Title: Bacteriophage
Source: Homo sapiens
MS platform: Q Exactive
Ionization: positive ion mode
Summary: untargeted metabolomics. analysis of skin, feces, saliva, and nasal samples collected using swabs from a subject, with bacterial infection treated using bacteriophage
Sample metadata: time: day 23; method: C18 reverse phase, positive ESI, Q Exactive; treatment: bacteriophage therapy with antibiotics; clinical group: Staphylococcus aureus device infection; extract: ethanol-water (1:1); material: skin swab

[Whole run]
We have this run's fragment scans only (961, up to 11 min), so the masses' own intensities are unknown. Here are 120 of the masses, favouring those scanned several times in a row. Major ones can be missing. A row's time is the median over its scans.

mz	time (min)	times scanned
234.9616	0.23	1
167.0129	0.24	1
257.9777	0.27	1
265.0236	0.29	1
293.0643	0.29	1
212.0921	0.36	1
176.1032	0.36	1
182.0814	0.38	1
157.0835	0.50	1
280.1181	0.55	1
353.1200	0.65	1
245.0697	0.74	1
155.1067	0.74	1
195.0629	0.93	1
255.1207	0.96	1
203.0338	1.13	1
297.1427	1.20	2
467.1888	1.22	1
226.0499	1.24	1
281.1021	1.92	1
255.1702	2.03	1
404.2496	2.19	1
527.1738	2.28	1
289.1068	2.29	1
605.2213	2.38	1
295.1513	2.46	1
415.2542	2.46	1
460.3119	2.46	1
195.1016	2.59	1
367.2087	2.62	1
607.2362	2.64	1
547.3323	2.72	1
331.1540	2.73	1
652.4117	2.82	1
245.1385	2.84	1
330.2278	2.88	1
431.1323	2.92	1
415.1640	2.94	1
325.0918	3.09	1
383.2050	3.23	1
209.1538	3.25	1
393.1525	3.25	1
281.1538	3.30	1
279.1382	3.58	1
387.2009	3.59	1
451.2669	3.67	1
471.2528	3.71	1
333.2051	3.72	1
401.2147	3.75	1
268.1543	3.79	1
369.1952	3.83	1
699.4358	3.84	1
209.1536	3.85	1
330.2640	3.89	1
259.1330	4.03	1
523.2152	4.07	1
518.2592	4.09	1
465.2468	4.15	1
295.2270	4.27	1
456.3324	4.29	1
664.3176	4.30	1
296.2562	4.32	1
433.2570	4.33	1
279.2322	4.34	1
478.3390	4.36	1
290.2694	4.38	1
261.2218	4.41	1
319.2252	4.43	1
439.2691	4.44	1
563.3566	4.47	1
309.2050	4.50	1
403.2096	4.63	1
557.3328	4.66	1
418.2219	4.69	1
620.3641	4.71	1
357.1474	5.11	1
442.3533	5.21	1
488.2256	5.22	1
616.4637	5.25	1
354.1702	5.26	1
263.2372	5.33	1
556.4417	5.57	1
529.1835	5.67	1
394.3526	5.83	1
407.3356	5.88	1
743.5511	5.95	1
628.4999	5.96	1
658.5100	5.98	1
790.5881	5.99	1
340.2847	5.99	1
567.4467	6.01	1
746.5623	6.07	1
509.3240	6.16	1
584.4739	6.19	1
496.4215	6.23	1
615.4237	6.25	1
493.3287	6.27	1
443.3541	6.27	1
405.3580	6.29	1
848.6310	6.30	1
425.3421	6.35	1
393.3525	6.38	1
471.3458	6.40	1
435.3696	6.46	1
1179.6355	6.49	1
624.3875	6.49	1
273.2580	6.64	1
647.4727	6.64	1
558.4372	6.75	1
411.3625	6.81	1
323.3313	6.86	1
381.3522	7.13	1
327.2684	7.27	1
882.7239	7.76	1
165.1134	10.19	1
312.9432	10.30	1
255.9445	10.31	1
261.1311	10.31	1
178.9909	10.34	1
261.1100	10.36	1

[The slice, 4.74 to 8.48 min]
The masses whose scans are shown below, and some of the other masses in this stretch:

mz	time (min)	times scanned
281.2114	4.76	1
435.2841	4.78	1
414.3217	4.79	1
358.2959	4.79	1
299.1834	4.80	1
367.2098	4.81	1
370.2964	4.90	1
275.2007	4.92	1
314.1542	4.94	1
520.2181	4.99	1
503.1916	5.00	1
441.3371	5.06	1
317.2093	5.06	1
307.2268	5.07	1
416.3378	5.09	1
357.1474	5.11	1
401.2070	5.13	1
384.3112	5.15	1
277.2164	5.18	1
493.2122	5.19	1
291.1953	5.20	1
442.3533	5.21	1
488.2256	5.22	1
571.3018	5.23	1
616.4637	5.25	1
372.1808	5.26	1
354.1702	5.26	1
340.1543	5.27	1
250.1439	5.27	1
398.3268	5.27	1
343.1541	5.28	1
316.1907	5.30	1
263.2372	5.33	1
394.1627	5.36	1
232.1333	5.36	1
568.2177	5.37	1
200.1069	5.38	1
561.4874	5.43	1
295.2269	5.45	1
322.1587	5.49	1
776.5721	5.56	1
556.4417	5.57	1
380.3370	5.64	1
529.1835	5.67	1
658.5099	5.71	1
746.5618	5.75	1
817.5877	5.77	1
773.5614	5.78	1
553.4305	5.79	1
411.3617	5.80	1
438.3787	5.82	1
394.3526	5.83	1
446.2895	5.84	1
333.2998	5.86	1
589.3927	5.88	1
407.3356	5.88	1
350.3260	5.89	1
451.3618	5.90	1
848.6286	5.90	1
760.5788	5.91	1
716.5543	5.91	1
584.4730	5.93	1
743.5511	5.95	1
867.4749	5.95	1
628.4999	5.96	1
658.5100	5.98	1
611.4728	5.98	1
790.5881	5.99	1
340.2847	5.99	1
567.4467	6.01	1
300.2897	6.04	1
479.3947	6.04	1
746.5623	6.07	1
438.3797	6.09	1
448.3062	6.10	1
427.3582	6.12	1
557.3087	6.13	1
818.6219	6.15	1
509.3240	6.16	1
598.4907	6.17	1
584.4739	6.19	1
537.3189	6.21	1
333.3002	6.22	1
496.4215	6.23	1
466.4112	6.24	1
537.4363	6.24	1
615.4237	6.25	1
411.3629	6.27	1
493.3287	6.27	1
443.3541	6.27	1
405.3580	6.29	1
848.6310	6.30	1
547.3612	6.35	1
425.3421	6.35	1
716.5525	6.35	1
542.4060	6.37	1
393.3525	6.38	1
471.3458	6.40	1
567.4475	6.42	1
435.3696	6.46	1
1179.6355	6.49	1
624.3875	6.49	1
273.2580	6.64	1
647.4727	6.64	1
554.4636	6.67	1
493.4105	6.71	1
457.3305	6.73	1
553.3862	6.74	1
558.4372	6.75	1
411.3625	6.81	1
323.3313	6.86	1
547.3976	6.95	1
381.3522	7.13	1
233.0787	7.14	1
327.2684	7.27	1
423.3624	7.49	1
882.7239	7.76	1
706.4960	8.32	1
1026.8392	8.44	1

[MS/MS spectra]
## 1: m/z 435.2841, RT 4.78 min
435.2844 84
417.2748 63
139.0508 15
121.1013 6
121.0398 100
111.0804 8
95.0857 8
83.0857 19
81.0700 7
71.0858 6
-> Losses from the precursor: H2O to 417.2748. Fragments with one fitting formula: 139.0508 C6H7N2O2+, 121.1013 C9H13+, 111.0804 C7H11O+, 95.0857 C7H11+, 83.0857 C6H11+, 81.0700 C6H9+, 71.0858 C5H11+.

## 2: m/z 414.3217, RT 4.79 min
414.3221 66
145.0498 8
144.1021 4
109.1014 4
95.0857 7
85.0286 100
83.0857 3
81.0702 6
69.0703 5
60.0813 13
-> CAR 16:1;O, C23H43NO5, [M+H]+; acylcarnitine by its class-specific fragments.
Peak assignments: 414.3221 = precursor | 145.0498 = C6H9O4+ | 144.1021 = C7H14NO2+ | 95.0857 = C7H11+ | 85.0286 = C4H5O2+ | 81.0702 = C6H9+ | 69.0703 = C5H9+ | 60.0813 = C3H10N+

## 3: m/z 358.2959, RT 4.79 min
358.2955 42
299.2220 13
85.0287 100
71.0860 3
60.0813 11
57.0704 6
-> [M+H]+ of CAR 13:0, C20H39NO4 (rule-based lipid annotation). The spectrum gives chain length, not branching or attachment site.
Peak assignments: 358.2955 = precursor | 299.2220 = C17H31O4+ | 85.0287 = C4H5O2+ | 60.0813 = C3H10N+ | 57.0704 = C4H9+

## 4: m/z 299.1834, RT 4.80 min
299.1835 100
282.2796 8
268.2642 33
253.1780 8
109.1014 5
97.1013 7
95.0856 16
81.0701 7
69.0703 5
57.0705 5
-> Tentative composition C14H28NaO5+. This ion alone may not settle the call. Estimated probability 0.75.
Peak assignments: 299.1835 = precursor | 253.1780 = C13H26NaO3+ | 109.1014 = C8H13+ | 97.1013 = C7H13+ | 95.0856 = C7H11+ | 81.0701 = C6H9+ | 69.0703 = C5H9+ | 57.0705 = C4H9+

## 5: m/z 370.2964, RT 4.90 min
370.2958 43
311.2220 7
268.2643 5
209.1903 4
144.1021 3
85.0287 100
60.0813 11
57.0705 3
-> Lipid: CAR 14:1 (C21H39NO4, [M+H]+).
Peak assignments: 370.2958 = precursor | 311.2220 = C18H31O4+ | 268.2643 = C17H34NO+ | 85.0287 = C4H5O2+ | 60.0813 = C3H10N+

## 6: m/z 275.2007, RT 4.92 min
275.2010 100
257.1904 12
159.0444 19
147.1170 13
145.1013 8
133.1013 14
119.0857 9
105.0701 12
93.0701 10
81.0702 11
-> Ion formula C18H27O2+; adduct and structure open. Estimated probability 1.00. Class: Fatty Acyls.
Peak assignments: 275.2010 = precursor | 257.1904 = C18H25O+ | 147.1170 = C11H15+ | 145.1013 = C11H13+ | 133.1013 = C10H13+ | 119.0857 = C9H11+ | 105.0701 = C8H9+ | 93.0701 = C7H9+ | 81.0702 = C6H9+

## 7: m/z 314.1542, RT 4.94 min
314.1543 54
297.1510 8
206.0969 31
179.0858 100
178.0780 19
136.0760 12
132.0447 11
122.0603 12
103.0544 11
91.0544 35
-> Ion C22H20NO+, likely [M+H]+ of C22H19NO; structure open. Estimated probability 0.82.
Peak assignments: 314.1543 = precursor | 206.0969 = C15H12N+ | 179.0858 = C14H11+ | 178.0780 = C14H10+• | 136.0760 = C8H10NO+ | 132.0447 = C8H6NO+ | 122.0603 = C7H8NO+ | 103.0544 = C8H7+ | 91.0544 = C7H7+

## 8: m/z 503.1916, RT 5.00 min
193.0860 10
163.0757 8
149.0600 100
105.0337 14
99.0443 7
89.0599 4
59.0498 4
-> Tentative composition C26H31O10+. Estimated probability 0.83. Class: Benzene and substituted derivatives.
Peak assignments: 193.0860 = C11H13O3+ | 163.0757 = C10H11O2+ | 149.0600 = C9H9O2+ | 105.0337 = C7H5O+ | 99.0443 = C5H7O2+

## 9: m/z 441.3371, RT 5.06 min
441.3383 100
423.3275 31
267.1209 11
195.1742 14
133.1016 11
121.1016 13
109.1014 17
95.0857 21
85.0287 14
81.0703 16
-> Ion formula C29H45O3+; adduct and structure open. Estimated probability 0.94.
Peak assignments: 441.3383 = precursor | 423.3275 = C29H43O2+ | 195.1742 = C13H23O+ | 133.1016 = C10H13+ | 121.1016 = C9H13+ | 109.1014 = C8H13+ | 95.0857 = C7H11+ | 85.0287 = C4H5O2+ | 81.0703 = C6H9+

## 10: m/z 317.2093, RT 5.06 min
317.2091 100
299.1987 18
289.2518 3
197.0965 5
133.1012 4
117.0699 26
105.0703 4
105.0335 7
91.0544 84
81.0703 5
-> Ion C18H30NaO3+, likely [M+Na]+ of C18H30O3; structure open. This ion alone may not settle the call. Estimated probability 0.76.
Peak assignments: 317.2091 = precursor | 299.1987 = C18H28NaO2+ | 133.1012 = C10H13+ | 117.0699 = C9H9+ | 105.0703 = C8H9+ | 105.0335 = C7H5O+ | 91.0544 = C7H7+ | 81.0703 = C6H9+

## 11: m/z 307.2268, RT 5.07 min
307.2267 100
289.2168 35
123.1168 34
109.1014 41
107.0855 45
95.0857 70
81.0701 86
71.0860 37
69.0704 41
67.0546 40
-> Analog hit: 8-hydroxy-8-(3-octyloxiran-2-yl)octanoic acid | CCCCCCCCC1OC1C(O)CCCCCCC(=O)O | [M+H-2H2O]+ | delta +27.9949 | +CO. Ion formula C19H31O3+. Treat the relationship as a lead only.
Peak assignments: 307.2267 = precursor | 289.2168 = C19H29O2+ | 123.1168 = C9H15+ | 109.1014 = C8H13+ | 107.0855 = C8H11+ | 95.0857 = C7H11+ | 81.0701 = C6H9+ | 71.0860 = C5H11+ | 69.0704 = C5H9+ | 67.0546 = C5H7+

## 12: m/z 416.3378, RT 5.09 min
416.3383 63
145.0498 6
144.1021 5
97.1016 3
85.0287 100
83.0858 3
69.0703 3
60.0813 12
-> Lipid: CAR 16:0;O (C23H45NO5, [M+H]+).
Peak assignments: 416.3383 = precursor | 145.0498 = C6H9O4+ | 144.1021 = C7H14NO2+ | 85.0287 = C4H5O2+ | 60.0813 = C3H10N+

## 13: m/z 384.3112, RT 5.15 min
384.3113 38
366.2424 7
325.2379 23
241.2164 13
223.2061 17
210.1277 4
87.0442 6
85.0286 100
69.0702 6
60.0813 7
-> Level 3: CAR 15:1 | C22H41NO4 | [M+H]+.
Peak assignments: 384.3113 = precursor | 325.2379 = C19H33O4+ | 241.2164 = C15H29O2+ | 223.2061 = C15H27O+ | 87.0442 = C4H7O2+ | 85.0286 = C4H5O2+ | 69.0702 = C5H9+ | 60.0813 = C3H10N+

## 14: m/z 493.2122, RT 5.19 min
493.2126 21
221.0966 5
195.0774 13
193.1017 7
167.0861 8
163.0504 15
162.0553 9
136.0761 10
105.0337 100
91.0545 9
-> Ion formula C31H29N2O4+; adduct and structure open. Estimated probability 0.92.
Peak assignments: 493.2126 = precursor | 221.0966 = C16H13O+ | 195.0774 = C9H11N2O3+ | 193.1017 = C15H13+ | 167.0861 = C13H11+ | 163.0504 = C8H7N2O2+ | 162.0553 = C9H8NO2+ | 136.0761 = C8H10NO+ | 105.0337 = C7H5O+ | 91.0545 = C7H7+

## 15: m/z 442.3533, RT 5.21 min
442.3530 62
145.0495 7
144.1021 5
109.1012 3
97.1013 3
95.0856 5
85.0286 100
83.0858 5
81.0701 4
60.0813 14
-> Fragments are those of a acylcarnitine. Mass fits CAR 18:1;O, C25H47NO5, as [M+H]+.
Peak assignments: 442.3530 = precursor | 145.0495 = C6H9O4+ | 144.1021 = C7H14NO2+ | 95.0856 = C7H11+ | 85.0286 = C4H5O2+ | 83.0858 = C6H11+ | 60.0813 = C3H10N+

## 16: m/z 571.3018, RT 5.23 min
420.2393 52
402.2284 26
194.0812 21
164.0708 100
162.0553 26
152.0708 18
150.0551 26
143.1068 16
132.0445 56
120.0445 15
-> Tentative composition C31H43N2O8+. Estimated probability 0.74.
Peak assignments: 420.2393 = C23H34NO6+ | 402.2284 = C23H32NO5+ | 194.0812 = C10H12NO3+ | 164.0708 = C9H10NO2+ | 162.0553 = C9H8NO2+ | 152.0708 = C8H10NO2+ | 150.0551 = C8H8NO2+ | 143.1068 = C8H15O2+ | 132.0445 = C8H6NO+ | 120.0445 = C7H6NO+

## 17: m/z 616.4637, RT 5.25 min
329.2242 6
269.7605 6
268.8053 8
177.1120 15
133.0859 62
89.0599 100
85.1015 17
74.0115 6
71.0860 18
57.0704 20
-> Ion C30H66NO11+, likely [M+NH4]+ of C30H62O11; structure open. Estimated probability 0.95.
Peak assignments: 177.1120 = C8H17O4+ | 133.0859 = C6H13O3+ | 89.0599 = C4H9O2+ | 85.1015 = C6H13+ | 71.0860 = C5H11+ | 57.0704 = C4H9+
Ranked candidates for C30H62O11 [M+NH4]+: CCCCCCCCCCOCCOCCOCCOCCOCCOCCOCCOCCOCCOCCO (46%) | something else (54%)

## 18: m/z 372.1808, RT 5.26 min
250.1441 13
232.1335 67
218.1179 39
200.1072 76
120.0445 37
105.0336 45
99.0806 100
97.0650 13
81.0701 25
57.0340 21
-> Ion formula C21H26NO5+; adduct and structure open. Estimated probability 0.98. Class: Benzene and substituted derivatives.
Peak assignments: 250.1441 = C14H20NO3+ | 232.1335 = C14H18NO2+ | 218.1179 = C13H16NO2+ | 200.1072 = C13H14NO+ | 120.0445 = C7H6NO+ | 105.0336 = C7H5O+ | 99.0806 = C6H11O+ | 97.0650 = C6H9O+ | 81.0701 = C6H9+ | 57.0340 = C3H5O+

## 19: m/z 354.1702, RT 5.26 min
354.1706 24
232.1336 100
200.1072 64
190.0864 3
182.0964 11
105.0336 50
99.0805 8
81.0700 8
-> Ion formula C21H24NO4+; adduct and structure open. Estimated probability 1.00.
Peak assignments: 354.1706 = precursor | 232.1336 = C14H18NO2+ | 200.1072 = C13H14NO+ | 182.0964 = C13H12N+ | 105.0336 = C7H5O+ | 99.0805 = C6H11O+ | 81.0700 = C6H9+

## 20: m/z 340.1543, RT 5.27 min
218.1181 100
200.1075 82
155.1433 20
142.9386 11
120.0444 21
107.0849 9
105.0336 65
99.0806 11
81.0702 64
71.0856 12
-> Tentative composition C20H22NO4+. Estimated probability 0.82.
Peak assignments: 218.1181 = C13H16NO2+ | 200.1075 = C13H14NO+ | 120.0444 = C7H6NO+ | 107.0849 = C8H11+ | 105.0336 = C7H5O+ | 99.0806 = C6H11O+ | 81.0702 = C6H9+ | 71.0856 = C5H11+

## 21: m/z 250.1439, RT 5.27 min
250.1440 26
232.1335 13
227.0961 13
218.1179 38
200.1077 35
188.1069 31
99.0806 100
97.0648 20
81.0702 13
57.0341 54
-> Ion formula C14H20NO3+; adduct and structure open. Estimated probability 0.95. Class: Benzene and substituted derivatives.
Peak assignments: 250.1440 = precursor | 232.1335 = C14H18NO2+ | 218.1179 = C13H16NO2+ | 200.1077 = C13H14NO+ | 188.1069 = C12H14NO+ | 99.0806 = C6H11O+ | 97.0648 = C6H9O+ | 81.0702 = C6H9+ | 57.0341 = C3H5O+

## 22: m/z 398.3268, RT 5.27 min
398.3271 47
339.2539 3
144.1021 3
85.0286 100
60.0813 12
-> Ion formula C23H44NO4+; adduct and structure open. Estimated probability 1.00. Class: Fatty Acyls.
Peak assignments: 398.3271 = precursor | 85.0286 = C4H5O2+ | 60.0813 = C3H10N+

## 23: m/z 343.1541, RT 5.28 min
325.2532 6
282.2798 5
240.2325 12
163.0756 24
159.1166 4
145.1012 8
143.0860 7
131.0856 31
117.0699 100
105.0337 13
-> Ion formula C20H23O5+; adduct and structure open. Estimated probability 0.97.
Peak assignments: 163.0756 = C10H11O2+ | 159.1166 = C12H15+ | 145.1012 = C11H13+ | 143.0860 = C11H11+ | 131.0856 = C10H11+ | 117.0699 = C9H9+ | 105.0337 = C7H5O+

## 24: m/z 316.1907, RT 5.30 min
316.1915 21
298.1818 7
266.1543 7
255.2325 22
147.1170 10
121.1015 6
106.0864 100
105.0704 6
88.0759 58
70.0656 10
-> Ion C19H26NO3+, likely [M+H]+ of C19H25NO3; structure open. Estimated probability 0.77.
Peak assignments: 316.1915 = precursor | 266.1543 = C18H20NO+ | 147.1170 = C11H15+ | 121.1015 = C9H13+ | 106.0864 = C4H12NO2+ | 105.0704 = C8H9+ | 88.0759 = C4H10NO+ | 70.0656 = C4H8N+

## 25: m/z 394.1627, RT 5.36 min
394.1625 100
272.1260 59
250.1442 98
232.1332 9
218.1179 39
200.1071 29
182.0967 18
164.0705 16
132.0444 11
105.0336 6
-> Tentative composition C21H25NNaO5+. Estimated probability 0.64.
Peak assignments: 394.1625 = precursor | 272.1260 = C14H19NNaO3+ | 250.1442 = C14H20NO3+ | 232.1332 = C14H18NO2+ | 218.1179 = C13H16NO2+ | 200.1071 = C13H14NO+ | 182.0967 = C13H12N+ | 164.0705 = C9H10NO2+ | 132.0444 = C8H6NO+ | 105.0336 = C7H5O+
Ranked candidates for C21H25NO5 [M+Na]+: CNCC(OC(=O)c1ccccc1)c1ccc(O)c(OC(=O)C(C)(C)C)c1 (in silico) (11%) | something else (89%)

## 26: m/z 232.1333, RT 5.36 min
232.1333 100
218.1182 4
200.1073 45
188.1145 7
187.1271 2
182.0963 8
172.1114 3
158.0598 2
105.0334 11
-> Ion formula C14H18NO2+; adduct and structure open. Estimated probability 0.98.
Peak assignments: 232.1333 = precursor | 218.1182 = C13H16NO2+ | 200.1073 = C13H14NO+ | 182.0963 = C13H12N+ | 172.1114 = C12H14N+ | 158.0598 = C10H8NO+ | 105.0334 = C7H5O+
Ranked candidates for C14H17NO2 [M+H]+: methyl 2,2,4-trimethyl-1H-quinoline-8-carboxylate, COC(=O)c1cccc2c1NC(C)(C)C=C2C (18%) | COC(=O)c1ccccc1N=C1CCCCC1 (in silico) (7%) | something else (75%)

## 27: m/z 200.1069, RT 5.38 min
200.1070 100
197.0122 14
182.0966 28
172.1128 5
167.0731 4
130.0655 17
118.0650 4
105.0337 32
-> Ion formula C13H14NO+; adduct and structure open. Estimated probability 0.99.
Peak assignments: 200.1070 = precursor | 182.0966 = C13H12N+ | 172.1128 = C12H14N+ | 167.0731 = C12H9N+• | 130.0655 = C9H8N+ | 118.0650 = C8H8N+ | 105.0337 = C7H5O+

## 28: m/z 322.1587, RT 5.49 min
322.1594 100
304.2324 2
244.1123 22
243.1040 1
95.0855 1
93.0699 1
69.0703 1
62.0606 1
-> Losses from the precursor: C6H6 to 244.1123. Formula candidates: C16H24N3O2S+, score 0.65; C24H20N+, score 0.34. The first would be C16H23N3O2S as [M+H]+.

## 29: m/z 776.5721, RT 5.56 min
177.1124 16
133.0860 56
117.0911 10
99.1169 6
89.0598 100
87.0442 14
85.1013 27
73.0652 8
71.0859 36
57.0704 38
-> Ion C38H82NO14+, likely [M+NH4]+ of C38H78O14; structure open. Estimated probability 0.93. Class: Organooxygen compounds.
Peak assignments: 177.1124 = C8H17O4+ | 133.0860 = C6H13O3+ | 117.0911 = C6H13O2+ | 99.1169 = C7H15+ | 89.0598 = C4H9O2+ | 87.0442 = C4H7O2+ | 85.1013 = C6H13+ | 73.0652 = C4H9O+ | 71.0859 = C5H11+ | 57.0704 = C4H9+
Ranked candidates for C38H78O14 [M+NH4]+: CCCCCCCCCCCCOCCOCCOCCOCCOCCOCCOCCOCCOCCOCCOCCOCCOCCO (47%) | something else (53%)

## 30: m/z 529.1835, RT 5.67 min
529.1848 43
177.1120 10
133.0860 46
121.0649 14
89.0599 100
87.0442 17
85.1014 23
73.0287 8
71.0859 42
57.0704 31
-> Fragments with one fitting formula: 133.0860 C6H13O3+, 121.0649 C8H9O+, 89.0599 C4H9O2+, 87.0442 C4H7O2+, 85.1014 C6H13+, 73.0287 C3H5O2+, 71.0859 C5H11+, 57.0704 C4H9+. Formula candidates: C29H30NaO8+, score 0.23; C24H34O11P+, score 0.22.

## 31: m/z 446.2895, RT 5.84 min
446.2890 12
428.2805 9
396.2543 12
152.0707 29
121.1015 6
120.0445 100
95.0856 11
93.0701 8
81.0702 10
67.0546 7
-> Level 4: C26H40NO5+.
Peak assignments: 446.2890 = precursor | 428.2805 = C26H38NO4+ | 396.2543 = C25H34NO3+ | 152.0707 = C8H10NO2+ | 121.1015 = C9H13+ | 120.0445 = C7H6NO+ | 95.0856 = C7H11+ | 93.0701 = C7H9+ | 81.0702 = C6H9+ | 67.0546 = C5H7+

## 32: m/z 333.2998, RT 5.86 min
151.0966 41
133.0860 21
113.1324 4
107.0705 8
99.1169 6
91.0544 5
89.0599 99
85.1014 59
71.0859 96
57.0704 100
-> Ion formula C19H41O4+; adduct and structure open. Estimated probability 1.00. Class: Organooxygen compounds.
Peak assignments: 151.0966 = C6H15O4+ | 107.0705 = C4H11O3+ | 99.1169 = C7H15+ | 91.0544 = C7H7+ | 85.1014 = C6H13+ | 71.0859 = C5H11+ | 57.0704 = C4H9+

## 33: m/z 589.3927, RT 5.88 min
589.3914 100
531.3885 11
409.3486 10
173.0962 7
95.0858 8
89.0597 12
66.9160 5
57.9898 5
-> Ion C29H58NaO10+, likely [M+Na]+ of C29H58O10; structure open. Estimated probability 0.93. Class: Carboxylic acids and derivatives. This ion alone may not settle the call.
Peak assignments: 589.3914 = precursor | 173.0962 = C12H13O+ | 95.0858 = C7H11+ | 89.0597 = C4H9O2+

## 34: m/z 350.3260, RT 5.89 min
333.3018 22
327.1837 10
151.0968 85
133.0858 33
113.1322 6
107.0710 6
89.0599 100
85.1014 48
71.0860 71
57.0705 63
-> Tentatively 2-[2-(2-tridecoxyethoxy)ethoxy]ethanol, CCCCCCCCCCCCCOCCOCCOCCO or a related isomer (C19H40O4, [M+NH4]+). Estimated probability 0.58. Class: Organooxygen compounds.
Peak assignments: 151.0968 = C6H15O4+ | 113.1322 = C8H17+ | 107.0710 = C4H11O3+ | 85.1014 = C6H13+ | 71.0860 = C5H11+ | 57.0705 = C4H9+

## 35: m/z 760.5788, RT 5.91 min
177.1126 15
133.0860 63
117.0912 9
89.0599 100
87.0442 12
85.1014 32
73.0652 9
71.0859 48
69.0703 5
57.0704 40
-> Tentatively CCCCCCCCCCCCCCOCCOCCOCCOCCOCCOCCOCCOCCOCCOCCOCCOCCO or a related isomer (C38H78O13, [M+NH4]+). Estimated probability 0.53. Class: Organooxygen compounds.
Peak assignments: 177.1126 = C8H17O4+ | 133.0860 = C6H13O3+ | 117.0912 = C6H13O2+ | 89.0599 = C4H9O2+ | 87.0442 = C4H7O2+ | 85.1014 = C6H13+ | 73.0652 = C4H9O+ | 71.0859 = C5H11+ | 69.0703 = C5H9+ | 57.0704 = C4H9+

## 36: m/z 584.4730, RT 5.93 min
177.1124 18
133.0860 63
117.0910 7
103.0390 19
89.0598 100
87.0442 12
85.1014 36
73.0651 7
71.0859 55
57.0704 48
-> Tentatively CCCCCCCCCCCCCCOCCOCCOCCOCCOCCOCCOCCOCCO or a related isomer (C30H62O9, [M+NH4]+). Estimated probability 0.51.
Peak assignments: 177.1124 = C8H17O4+ | 133.0860 = C6H13O3+ | 117.0910 = C6H13O2+ | 103.0390 = C4H7O3+ | 89.0598 = C4H9O2+ | 87.0442 = C4H7O2+ | 85.1014 = C6H13+ | 73.0651 = C4H9O+ | 71.0859 = C5H11+ | 57.0704 = C4H9+

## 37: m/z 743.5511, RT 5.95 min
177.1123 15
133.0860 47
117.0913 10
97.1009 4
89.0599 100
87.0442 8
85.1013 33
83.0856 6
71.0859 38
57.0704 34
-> Elutes with scan 35, and together they fit one molecule, C38H78O13, as [M+NH4]+ there and [M+H]+ here. The ion is then C38H79O13+.
Peak assignments: 177.1123 = C8H17O4+ | 133.0860 = C6H13O3+ | 117.0913 = C6H13O2+ | 97.1009 = C7H13+ | 89.0599 = C4H9O2+ | 87.0442 = C4H7O2+ | 85.1013 = C6H13+ | 83.0856 = C6H11+ | 71.0859 = C5H11+ | 57.0704 = C4H9+
Ranked candidates for C38H78O13 [M+H]+: CCCCCCCCCCCCCCOCCOCCOCCOCCOCCOCCOCCOCCOCCOCCOCCOCCO (48%) | something else (52%)

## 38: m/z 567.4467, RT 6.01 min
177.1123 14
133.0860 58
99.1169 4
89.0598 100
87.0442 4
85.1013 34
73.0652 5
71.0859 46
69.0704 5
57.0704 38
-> Appears at about the same time as scan 36, and the two masses fit one molecule, C30H62O9, as [M+NH4]+ there and [M+H]+ here. Tentatively CCCCCCCCCCCCCCOCCOCCOCCOCCOCCOCCOCCOCCO or a related isomer (C30H62O9, [M+H]+). Estimated probability 0.52.
Peak assignments: 177.1123 = C8H17O4+ | 133.0860 = C6H13O3+ | 99.1169 = C7H15+ | 89.0598 = C4H9O2+ | 87.0442 = C4H7O2+ | 85.1013 = C6H13+ | 73.0652 = C4H9O+ | 71.0859 = C5H11+ | 69.0704 = C5H9+ | 57.0704 = C4H9+

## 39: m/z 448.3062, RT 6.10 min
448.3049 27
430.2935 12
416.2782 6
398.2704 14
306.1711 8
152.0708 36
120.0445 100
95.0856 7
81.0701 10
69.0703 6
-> Ion formula C26H42NO5+; adduct and structure open. Estimated probability 0.99.
Peak assignments: 448.3049 = precursor | 398.2704 = C25H36NO3+ | 306.1711 = C17H24NO4+ | 152.0708 = C8H10NO2+ | 120.0445 = C7H6NO+ | 95.0856 = C7H11+ | 81.0701 = C6H9+ | 69.0703 = C5H9+

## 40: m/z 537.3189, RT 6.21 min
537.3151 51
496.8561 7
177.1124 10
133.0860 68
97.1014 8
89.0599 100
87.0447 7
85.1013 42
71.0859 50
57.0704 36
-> Formula candidates: C26H50O9P+, score 0.68. The first would be C26H49O9P as [M+H]+. Assuming C26H50O9P+: fragment formulas: 177.1124 C8H17O4+, 133.0860 C6H13O3+, 97.1014 C7H13+, 89.0599 C4H9O2+, 87.0447 C4H7O2+, 85.1013 C6H13+, 71.0859 C5H11+, 57.0704 C4H9+.

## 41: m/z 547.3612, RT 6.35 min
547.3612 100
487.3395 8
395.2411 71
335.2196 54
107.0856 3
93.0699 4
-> Tentative composition C30H52NaO7+. This ion alone may not settle the call. Estimated probability 0.78.
Peak assignments: 547.3612 = precursor | 487.3395 = C28H48NaO5+ | 395.2411 = C20H36NaO6+ | 335.2196 = C18H32NaO4+ | 107.0856 = C8H11+ | 93.0699 = C7H9+

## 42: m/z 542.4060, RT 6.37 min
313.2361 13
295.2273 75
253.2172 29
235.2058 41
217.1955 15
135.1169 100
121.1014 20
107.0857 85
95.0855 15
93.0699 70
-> Tentative composition C30H56NO7+. Estimated probability 0.79.
Peak assignments: 295.2273 = C18H31O3+ | 253.2172 = C16H29O2+ | 235.2058 = C16H27O+ | 217.1955 = C16H25+ | 135.1169 = C10H15+ | 121.1014 = C9H13+ | 107.0857 = C8H11+ | 95.0855 = C7H11+ | 93.0699 = C7H9+

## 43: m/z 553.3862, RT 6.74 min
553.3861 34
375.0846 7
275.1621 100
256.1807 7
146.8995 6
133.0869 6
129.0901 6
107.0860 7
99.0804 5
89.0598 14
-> Tentative composition C33H54NaO5+. This ion alone may not settle the call. Estimated probability 0.85.
Peak assignments: 553.3861 = precursor | 275.1621 = C15H24NaO3+ | 107.0860 = C8H11+ | 99.0804 = C6H11O+

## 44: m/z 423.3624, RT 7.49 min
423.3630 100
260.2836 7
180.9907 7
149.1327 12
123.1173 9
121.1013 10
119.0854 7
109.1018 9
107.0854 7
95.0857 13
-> Tentative composition C30H47O+. Estimated probability 0.89.
Peak assignments: 423.3630 = precursor | 149.1327 = C11H17+ | 123.1173 = C9H15+ | 121.1013 = C9H13+ | 119.0854 = C9H11+ | 109.1018 = C8H13+ | 107.0854 = C8H11+ | 95.0857 = C7H11+

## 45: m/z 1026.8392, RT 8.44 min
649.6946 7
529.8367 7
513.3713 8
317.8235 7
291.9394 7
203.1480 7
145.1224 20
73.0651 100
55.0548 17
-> Fragments with one fitting formula: 145.1224 C8H17O2+, 73.0651 C4H9O+, 55.0548 C4H7+.

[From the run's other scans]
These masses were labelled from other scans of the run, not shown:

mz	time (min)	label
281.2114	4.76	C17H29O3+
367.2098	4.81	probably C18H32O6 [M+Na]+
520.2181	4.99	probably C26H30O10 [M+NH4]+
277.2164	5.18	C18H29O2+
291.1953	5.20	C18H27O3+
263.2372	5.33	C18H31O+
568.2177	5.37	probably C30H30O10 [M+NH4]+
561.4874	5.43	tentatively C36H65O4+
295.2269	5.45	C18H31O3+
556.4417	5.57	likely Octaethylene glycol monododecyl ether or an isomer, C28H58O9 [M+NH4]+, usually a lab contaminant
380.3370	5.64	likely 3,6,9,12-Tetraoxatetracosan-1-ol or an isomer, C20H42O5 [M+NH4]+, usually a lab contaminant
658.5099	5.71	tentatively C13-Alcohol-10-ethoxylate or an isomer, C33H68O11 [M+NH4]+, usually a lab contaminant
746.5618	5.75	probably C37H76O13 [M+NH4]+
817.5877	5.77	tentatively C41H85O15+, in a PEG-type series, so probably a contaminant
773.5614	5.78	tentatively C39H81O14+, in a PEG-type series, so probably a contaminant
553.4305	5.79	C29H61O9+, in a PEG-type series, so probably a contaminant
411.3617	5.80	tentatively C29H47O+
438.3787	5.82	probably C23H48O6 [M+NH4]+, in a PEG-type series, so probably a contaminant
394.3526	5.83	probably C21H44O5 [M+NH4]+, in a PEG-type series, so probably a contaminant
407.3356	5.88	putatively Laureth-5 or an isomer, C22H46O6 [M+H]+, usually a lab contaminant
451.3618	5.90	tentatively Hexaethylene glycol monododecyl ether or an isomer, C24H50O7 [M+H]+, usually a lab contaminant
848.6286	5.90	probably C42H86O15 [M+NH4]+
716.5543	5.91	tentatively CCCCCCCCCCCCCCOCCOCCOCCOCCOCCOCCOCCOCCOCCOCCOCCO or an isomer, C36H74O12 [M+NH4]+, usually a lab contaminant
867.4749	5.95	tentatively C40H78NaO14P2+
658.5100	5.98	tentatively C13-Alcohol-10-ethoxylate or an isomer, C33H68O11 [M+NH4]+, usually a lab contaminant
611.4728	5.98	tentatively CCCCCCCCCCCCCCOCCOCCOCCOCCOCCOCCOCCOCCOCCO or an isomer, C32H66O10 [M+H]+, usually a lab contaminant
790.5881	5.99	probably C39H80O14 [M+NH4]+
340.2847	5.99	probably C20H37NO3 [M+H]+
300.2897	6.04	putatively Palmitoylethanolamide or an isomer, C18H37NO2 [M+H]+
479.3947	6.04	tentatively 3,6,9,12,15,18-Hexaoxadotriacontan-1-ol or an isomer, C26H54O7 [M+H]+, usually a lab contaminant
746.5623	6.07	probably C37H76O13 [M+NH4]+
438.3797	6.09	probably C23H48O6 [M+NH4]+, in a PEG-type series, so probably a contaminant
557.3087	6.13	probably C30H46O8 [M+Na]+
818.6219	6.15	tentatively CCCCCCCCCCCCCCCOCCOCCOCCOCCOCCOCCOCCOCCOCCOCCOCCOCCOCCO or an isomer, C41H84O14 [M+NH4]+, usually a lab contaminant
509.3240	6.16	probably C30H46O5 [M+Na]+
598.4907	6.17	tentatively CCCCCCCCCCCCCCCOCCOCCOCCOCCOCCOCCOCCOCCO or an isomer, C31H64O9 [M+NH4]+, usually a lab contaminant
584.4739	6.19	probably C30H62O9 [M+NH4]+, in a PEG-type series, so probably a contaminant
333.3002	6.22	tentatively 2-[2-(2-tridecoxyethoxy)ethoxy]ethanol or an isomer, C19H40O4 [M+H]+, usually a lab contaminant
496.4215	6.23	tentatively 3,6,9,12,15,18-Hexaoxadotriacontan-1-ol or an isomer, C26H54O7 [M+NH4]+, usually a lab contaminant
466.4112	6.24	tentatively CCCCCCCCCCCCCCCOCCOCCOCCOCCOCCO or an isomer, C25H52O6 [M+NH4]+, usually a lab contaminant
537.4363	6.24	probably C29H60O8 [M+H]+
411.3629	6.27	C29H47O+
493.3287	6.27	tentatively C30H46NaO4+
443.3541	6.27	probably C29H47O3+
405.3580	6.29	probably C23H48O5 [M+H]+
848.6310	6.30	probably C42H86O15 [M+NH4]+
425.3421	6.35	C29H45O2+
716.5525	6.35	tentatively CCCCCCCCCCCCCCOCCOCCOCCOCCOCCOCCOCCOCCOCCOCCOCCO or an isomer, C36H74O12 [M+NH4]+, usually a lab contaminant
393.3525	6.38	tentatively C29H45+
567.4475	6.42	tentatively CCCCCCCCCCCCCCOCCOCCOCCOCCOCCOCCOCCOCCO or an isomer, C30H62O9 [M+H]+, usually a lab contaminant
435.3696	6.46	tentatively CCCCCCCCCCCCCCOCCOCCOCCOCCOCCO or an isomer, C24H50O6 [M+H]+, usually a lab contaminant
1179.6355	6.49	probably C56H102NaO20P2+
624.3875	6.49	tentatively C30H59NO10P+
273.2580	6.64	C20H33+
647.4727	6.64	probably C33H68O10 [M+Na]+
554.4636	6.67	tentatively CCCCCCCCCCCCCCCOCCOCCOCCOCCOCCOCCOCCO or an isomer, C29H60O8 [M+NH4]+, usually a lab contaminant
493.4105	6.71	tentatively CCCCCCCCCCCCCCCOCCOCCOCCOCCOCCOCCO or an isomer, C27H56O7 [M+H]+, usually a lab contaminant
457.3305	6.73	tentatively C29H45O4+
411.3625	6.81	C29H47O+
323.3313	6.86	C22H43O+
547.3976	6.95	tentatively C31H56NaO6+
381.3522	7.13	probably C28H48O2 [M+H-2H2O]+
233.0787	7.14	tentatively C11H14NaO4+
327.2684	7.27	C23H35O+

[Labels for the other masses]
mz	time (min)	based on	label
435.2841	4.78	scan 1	unknown
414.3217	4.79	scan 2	CAR 16:1;O, C23H43NO5 [M+H]+
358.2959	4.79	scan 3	CAR 13:0, C20H39NO4 [M+H]+
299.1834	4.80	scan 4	tentatively C14H28NaO5+
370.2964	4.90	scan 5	CAR 14:1, C21H39NO4 [M+H]+
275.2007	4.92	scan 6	C18H27O2+
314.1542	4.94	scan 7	probably C22H19NO [M+H]+
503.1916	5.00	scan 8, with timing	probably [M+H]+ of the molecule that gives 520.2181 (C26H30O10)
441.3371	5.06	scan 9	C29H45O3+
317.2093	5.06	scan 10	probably C18H30O3 [M+Na]+
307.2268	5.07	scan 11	C19H31O3+
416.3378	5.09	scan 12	CAR 16:0;O, C23H45NO5 [M+H]+
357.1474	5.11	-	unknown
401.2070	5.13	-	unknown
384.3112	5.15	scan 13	CAR 15:1, C22H41NO4 [M+H]+
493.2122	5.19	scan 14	C31H29N2O4+
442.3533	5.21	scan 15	CAR 18:1;O, C25H47NO5 [M+H]+
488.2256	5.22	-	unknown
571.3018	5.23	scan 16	tentatively C31H43N2O8+
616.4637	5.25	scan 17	probably C30H62O11 [M+NH4]+
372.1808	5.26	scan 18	C21H26NO5+
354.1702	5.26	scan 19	C21H24NO4+
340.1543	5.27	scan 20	tentatively C20H22NO4+
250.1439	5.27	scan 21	C14H20NO3+
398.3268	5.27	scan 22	C23H44NO4+
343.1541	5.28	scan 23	C20H23O5+
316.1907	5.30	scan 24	probably C19H25NO3 [M+H]+
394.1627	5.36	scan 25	tentatively C21H25NNaO5+
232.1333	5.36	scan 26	C14H18NO2+
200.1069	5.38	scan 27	C13H14NO+
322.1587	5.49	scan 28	unknown
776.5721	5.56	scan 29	probably C38H78O14 [M+NH4]+, in a PEG-type series, so probably a contaminant
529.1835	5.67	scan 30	unknown
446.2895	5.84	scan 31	C26H40NO5+
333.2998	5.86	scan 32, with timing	probably [M+H]+ of the molecule that gives 350.3260 (tentatively 2-[2-(2-tridecoxyethoxy)ethoxy]ethanol or an isomer), usually a lab contaminant
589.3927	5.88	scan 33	probably C29H58O10 [M+Na]+
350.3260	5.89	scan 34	tentatively 2-[2-(2-tridecoxyethoxy)ethoxy]ethanol or an isomer, C19H40O4 [M+NH4]+, usually a lab contaminant
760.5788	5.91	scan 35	tentatively CCCCCCCCCCCCCCOCCOCCOCCOCCOCCOCCOCCOCCOCCOCCOCCOCCO or an isomer, C38H78O13 [M+NH4]+, usually a lab contaminant
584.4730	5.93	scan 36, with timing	probably [M+NH4]+ of the molecule that gives 567.4467 (tentatively CCCCCCCCCCCCCCOCCOCCOCCOCCOCCOCCOCCOCCO or an isomer), usually a lab contaminant
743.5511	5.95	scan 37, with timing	probably [M+H]+ of the molecule that gives 760.5788 (C38H78O13), usually a lab contaminant
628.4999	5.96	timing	probably [M+NH4]+ of the molecule that gives 611.4728 (tentatively CCCCCCCCCCCCCCOCCOCCOCCOCCOCCOCCOCCOCCOCCO or an isomer), usually a lab contaminant
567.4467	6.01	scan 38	tentatively CCCCCCCCCCCCCCOCCOCCOCCOCCOCCOCCOCCOCCO or an isomer, C30H62O9 [M+H]+, usually a lab contaminant
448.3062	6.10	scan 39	C26H42NO5+
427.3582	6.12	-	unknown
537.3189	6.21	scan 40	unknown
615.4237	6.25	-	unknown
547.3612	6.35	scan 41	tentatively C30H52NaO7+
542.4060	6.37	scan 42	tentatively C30H56NO7+
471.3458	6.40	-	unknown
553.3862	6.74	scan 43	tentatively C33H54NaO5+
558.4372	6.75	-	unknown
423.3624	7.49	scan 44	tentatively C30H47O+
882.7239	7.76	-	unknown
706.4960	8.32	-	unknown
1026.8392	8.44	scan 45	unknown

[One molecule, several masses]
- At 4.99 min, 2 masses probably come from one molecule, C26H30O10: 520.2181 [M+NH4]+ and 503.1916 [M+H]+.
- At 5.89 min, 2 masses probably come from one molecule, tentatively 2-[2-(2-tridecoxyethoxy)ethoxy]ethanol or an isomer (C19H40O4), usually a lab contaminant: 350.3260 [M+NH4]+ and 333.2998 [M+H]+.
- At 5.91 min, 2 masses probably come from one molecule, tentatively CCCCCCCCCCCCCCOCCOCCOCCOCCOCCOCCOCCOCCOCCOCCOCCOCCO or an isomer (C38H78O13), usually a lab contaminant: 760.5788 [M+NH4]+ and 743.5511 [M+H]+.
- At 5.98 min, 2 masses probably come from one molecule, tentatively CCCCCCCCCCCCCCOCCOCCOCCOCCOCCOCCOCCOCCOCCO or an isomer (C32H66O10), usually a lab contaminant: 611.4728 [M+H]+ and 628.4999 [M+NH4]+.
- At 6.01 min, 2 masses probably come from one molecule, tentatively CCCCCCCCCCCCCCOCCOCCOCCOCCOCCOCCOCCOCCO or an isomer (C30H62O9), usually a lab contaminant: 567.4467 [M+H]+ and 584.4730 [M+NH4]+.